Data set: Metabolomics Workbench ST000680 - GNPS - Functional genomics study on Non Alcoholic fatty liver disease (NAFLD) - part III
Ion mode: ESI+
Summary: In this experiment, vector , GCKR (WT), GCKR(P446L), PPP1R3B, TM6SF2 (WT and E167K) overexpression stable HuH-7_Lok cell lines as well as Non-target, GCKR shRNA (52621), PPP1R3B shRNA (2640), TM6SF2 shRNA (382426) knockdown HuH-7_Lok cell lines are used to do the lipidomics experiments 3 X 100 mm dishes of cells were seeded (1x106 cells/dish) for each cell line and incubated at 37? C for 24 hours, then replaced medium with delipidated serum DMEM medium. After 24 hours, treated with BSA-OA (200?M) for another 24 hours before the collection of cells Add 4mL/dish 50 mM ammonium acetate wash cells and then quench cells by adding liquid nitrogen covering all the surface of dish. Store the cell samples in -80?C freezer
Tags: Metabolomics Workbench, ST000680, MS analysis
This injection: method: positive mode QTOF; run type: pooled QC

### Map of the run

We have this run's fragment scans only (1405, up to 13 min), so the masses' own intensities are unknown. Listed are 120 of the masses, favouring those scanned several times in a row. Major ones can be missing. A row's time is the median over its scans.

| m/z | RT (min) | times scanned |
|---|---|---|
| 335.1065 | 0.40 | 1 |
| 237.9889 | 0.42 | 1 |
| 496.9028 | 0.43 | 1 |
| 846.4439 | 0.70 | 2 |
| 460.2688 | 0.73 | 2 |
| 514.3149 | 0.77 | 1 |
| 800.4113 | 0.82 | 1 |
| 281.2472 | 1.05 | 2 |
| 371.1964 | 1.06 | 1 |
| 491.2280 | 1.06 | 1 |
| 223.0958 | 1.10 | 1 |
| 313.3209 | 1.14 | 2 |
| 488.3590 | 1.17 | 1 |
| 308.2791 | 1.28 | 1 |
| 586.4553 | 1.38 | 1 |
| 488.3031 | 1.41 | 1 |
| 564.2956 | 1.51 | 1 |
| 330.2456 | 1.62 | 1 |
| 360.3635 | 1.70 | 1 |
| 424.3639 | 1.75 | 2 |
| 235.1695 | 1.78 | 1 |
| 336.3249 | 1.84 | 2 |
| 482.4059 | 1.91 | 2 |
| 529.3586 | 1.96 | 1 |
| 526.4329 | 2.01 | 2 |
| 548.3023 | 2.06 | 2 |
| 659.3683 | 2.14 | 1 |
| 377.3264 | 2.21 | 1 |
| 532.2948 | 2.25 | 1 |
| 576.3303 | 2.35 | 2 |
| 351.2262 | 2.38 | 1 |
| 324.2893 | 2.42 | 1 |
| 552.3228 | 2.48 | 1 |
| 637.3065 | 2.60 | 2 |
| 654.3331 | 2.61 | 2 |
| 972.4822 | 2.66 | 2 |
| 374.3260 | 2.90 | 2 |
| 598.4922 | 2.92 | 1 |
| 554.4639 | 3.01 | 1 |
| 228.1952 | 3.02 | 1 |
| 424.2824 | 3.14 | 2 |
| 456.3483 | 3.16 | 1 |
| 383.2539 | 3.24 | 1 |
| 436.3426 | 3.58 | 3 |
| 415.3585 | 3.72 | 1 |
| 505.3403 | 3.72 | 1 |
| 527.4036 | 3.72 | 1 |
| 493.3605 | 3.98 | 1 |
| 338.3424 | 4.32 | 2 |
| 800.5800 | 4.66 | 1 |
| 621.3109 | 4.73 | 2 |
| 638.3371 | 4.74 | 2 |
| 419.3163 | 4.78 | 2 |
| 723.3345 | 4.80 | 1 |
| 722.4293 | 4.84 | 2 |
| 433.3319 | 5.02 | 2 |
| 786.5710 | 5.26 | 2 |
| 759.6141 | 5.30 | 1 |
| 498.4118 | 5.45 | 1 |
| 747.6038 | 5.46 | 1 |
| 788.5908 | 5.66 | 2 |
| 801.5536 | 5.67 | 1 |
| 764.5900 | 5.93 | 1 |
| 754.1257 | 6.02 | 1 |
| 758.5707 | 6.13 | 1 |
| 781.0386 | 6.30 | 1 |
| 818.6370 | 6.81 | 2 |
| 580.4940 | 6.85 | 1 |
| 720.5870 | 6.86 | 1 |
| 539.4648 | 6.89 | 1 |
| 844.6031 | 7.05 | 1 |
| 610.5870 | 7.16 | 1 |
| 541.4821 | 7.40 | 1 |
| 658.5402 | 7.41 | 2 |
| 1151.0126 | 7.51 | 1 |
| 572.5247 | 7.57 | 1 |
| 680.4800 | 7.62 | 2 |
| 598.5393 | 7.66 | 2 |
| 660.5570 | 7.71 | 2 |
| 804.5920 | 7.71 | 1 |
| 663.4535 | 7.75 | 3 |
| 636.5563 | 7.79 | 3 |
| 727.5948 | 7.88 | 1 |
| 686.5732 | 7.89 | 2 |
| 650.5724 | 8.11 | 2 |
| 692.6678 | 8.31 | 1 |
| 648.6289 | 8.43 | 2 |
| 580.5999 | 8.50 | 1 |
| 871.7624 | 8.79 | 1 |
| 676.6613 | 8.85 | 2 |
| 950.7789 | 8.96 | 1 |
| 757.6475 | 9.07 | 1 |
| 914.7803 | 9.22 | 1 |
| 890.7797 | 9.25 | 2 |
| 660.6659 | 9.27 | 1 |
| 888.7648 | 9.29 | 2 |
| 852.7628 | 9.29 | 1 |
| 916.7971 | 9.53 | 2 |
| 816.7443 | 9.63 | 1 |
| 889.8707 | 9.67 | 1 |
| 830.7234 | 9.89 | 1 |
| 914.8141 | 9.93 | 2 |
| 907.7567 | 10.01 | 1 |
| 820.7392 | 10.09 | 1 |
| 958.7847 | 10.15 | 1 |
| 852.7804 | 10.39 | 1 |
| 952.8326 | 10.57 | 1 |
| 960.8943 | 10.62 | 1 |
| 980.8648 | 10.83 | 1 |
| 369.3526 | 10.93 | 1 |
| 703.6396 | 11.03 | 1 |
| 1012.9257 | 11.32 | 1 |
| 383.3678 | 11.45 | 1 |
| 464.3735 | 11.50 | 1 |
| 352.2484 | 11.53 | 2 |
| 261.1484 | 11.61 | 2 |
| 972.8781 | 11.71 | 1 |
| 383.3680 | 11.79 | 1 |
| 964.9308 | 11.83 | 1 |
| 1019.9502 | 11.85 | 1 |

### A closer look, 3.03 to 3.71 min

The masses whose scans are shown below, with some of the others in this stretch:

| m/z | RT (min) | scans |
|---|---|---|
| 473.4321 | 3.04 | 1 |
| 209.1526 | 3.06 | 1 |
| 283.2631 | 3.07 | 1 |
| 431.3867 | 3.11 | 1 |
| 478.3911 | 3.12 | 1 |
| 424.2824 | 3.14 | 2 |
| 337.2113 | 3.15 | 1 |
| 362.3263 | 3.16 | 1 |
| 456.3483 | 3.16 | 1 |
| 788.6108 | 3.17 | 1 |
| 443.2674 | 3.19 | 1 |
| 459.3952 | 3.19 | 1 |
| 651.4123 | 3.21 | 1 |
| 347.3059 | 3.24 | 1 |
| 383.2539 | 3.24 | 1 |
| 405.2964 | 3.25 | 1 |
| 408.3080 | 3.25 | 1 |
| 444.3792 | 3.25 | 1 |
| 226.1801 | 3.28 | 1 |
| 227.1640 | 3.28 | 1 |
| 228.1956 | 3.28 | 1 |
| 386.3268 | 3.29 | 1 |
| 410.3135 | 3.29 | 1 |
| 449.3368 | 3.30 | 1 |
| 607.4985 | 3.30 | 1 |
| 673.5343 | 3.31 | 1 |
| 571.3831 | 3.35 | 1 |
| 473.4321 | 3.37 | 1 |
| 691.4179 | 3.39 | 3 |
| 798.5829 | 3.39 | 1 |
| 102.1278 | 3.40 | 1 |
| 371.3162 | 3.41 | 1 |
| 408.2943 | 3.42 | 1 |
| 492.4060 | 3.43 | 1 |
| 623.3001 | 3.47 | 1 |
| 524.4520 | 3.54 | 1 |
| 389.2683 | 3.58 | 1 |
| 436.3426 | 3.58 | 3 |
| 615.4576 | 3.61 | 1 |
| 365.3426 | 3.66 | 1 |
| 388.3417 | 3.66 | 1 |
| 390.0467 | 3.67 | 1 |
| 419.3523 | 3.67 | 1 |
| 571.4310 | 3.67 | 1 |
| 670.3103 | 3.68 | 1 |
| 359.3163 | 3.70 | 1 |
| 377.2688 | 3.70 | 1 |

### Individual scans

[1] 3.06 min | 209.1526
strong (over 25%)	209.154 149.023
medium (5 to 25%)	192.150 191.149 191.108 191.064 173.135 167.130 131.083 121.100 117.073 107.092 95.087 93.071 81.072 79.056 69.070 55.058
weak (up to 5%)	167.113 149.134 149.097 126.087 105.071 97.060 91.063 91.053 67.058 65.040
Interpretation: The ion is C13H21O2+. A better scan would help confirm this.

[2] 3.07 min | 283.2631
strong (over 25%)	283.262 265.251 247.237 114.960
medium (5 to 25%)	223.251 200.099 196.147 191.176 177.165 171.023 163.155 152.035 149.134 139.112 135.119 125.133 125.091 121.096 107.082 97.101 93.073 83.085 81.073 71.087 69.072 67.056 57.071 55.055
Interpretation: The ion is C18H35O2+. A better scan would help confirm this.

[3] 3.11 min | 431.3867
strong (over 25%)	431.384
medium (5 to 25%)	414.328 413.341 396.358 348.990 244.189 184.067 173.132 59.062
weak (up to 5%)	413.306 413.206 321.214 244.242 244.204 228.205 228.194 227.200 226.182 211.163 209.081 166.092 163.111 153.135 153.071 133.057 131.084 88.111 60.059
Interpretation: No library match. Formula: undetermined. Small ions: 173.132 C13H17+.

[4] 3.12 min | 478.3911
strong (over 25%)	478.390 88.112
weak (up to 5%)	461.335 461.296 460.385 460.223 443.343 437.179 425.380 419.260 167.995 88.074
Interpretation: Ion formula probably C29H52NO4+. Likely class: Steroids and steroid derivatives. A better scan would help confirm this.
Fragment ions:
  m/z 88.112 C5H14N+
  m/z 478.390 C29H52NO4+ precursor

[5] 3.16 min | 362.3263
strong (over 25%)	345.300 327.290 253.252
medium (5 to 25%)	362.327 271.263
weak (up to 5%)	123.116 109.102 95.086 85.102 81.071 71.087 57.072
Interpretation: Likely the lipid MG 17:0 (C20H40O4, [M+NH4]+).
Fragment ions:
  m/z 253.252 C17H33O+
  m/z 271.263 C17H35O2+ (C3H9NO2 lost)
  m/z 327.290 C20H39O3+ (H2O + NH3 lost)
  m/z 345.300 C20H41O4+ (NH3 lost)
  m/z 362.327 C20H44NO4+ precursor

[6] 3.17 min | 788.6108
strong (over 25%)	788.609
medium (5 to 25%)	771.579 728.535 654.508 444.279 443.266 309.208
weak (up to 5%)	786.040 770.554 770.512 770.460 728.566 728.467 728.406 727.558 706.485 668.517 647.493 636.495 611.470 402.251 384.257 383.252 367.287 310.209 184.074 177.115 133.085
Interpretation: Ion formula probably C40H86NO13+. This spectrum alone may not be enough to confirm it.

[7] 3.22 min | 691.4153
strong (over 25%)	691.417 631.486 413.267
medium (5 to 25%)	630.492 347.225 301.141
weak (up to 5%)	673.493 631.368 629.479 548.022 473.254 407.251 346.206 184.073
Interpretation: Ion formula probably C40H60NaO8+. A better scan would help confirm this.
Fragment ions:
  m/z 301.141 C16H22NaO4+
  m/z 691.417 C40H60NaO8+ precursor

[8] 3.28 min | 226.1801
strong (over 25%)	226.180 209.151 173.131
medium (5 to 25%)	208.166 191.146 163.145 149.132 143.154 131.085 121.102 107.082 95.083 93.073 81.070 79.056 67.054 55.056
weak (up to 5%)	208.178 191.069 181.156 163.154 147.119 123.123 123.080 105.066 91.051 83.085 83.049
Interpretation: The ion is C13H24NO2+. A better scan would help confirm this.

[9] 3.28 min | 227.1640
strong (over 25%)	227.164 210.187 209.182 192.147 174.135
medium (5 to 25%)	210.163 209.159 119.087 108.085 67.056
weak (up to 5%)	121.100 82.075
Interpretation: Ion formula probably C13H23O3+. Another ion of the same compound would help confirm this.

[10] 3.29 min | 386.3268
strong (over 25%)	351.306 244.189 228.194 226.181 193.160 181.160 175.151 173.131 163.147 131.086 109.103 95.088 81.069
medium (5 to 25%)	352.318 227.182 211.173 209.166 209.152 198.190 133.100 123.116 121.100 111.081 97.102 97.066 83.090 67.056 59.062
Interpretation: Ion formula probably C22H44NO4+. A better scan would help confirm this.

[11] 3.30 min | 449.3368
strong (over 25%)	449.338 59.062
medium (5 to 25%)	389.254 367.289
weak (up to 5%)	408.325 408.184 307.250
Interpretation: Ion formula probably C29H46NaO2+. Another ion of the same compound would help confirm this.

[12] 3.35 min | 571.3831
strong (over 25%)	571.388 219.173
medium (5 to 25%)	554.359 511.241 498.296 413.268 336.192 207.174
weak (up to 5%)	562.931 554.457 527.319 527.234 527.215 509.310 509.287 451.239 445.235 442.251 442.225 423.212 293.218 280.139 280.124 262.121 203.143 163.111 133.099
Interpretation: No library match. Formula candidates: C32H51N4O5+, score 0.11.

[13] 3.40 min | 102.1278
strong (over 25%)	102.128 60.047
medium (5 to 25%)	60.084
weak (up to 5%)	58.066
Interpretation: Ion formula probably C6H16N+.

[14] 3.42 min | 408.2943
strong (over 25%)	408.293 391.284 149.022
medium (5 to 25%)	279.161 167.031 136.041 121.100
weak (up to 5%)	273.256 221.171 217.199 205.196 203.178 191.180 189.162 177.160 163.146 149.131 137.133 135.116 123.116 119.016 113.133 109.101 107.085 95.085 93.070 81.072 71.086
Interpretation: Ion formula probably C24H42NO2S+. A better scan would help confirm this.

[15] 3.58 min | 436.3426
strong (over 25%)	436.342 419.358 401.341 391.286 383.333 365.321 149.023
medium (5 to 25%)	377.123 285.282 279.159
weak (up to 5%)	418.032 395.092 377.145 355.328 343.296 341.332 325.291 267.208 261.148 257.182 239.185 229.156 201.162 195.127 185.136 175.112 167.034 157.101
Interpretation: The ion is C26H46NO4+. A better scan would help confirm this. Some main peaks are unassigned, so the spectrum may be mixed.

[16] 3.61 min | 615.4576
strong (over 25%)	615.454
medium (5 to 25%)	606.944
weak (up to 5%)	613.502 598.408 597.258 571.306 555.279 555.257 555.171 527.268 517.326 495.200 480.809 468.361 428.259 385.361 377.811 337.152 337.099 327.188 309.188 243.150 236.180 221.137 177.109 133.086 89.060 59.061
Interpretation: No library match. Formula: undetermined. Small ions: 133.086 C6H13O3+, 89.060 C4H9O2+, 59.061 C2H7N2+.

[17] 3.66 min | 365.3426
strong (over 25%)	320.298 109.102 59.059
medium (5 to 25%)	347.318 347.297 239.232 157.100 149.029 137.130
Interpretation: Ion formula probably C24H45O2+.

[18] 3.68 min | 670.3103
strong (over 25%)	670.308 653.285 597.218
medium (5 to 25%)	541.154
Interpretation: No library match. Formula: undetermined. Mass differences fit NH3 to 653.285.

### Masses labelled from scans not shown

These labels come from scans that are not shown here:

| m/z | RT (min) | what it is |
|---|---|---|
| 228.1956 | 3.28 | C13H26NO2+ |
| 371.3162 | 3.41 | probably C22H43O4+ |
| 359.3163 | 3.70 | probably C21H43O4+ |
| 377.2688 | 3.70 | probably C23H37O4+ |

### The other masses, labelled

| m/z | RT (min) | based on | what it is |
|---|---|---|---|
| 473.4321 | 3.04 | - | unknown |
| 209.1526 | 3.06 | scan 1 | probably C13H21O2+ |
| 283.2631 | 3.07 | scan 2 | probably C18H35O2+ |
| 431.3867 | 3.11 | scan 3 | unknown |
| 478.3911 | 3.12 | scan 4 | tentatively C29H52NO4+ |
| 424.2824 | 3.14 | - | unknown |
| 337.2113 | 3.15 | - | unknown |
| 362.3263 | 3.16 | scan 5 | likely MG 17:0, C20H40O4 [M+NH4]+ |
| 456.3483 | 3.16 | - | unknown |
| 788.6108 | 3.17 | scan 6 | tentatively C40H86NO13+ |
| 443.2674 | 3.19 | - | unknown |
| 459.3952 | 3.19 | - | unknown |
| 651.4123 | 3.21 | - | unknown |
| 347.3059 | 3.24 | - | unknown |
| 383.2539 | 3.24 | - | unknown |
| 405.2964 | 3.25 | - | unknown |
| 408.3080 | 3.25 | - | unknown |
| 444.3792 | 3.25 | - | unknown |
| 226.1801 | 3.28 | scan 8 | probably C13H24NO2+ |
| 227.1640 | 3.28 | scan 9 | tentatively C13H23O3+ |
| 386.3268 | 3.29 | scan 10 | tentatively C22H44NO4+ |
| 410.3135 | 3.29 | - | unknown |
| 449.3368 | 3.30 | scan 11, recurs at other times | tentatively C29H46NaO2+ (perhaps background, or a peak's tail) |
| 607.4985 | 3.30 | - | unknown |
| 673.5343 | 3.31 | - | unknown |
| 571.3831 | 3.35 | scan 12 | unknown |
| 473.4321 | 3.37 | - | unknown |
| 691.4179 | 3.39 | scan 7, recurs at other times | tentatively C40H60NaO8+ (perhaps background, or a peak's tail) |
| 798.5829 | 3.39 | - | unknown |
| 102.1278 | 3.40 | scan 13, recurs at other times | tentatively C6H16N+ (perhaps background, or a peak's tail) |
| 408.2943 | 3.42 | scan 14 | tentatively C24H42NO2S+ |
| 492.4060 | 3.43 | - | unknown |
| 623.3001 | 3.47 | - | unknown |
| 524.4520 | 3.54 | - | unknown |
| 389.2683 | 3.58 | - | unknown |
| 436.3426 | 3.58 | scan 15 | probably C26H46NO4+ (the spectrum may be mixed) |
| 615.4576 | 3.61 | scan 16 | unknown |
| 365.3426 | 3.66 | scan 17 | tentatively C24H45O2+ |
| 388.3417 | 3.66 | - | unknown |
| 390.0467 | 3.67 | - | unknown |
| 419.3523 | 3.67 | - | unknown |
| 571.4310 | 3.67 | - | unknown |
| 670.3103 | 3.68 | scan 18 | unknown |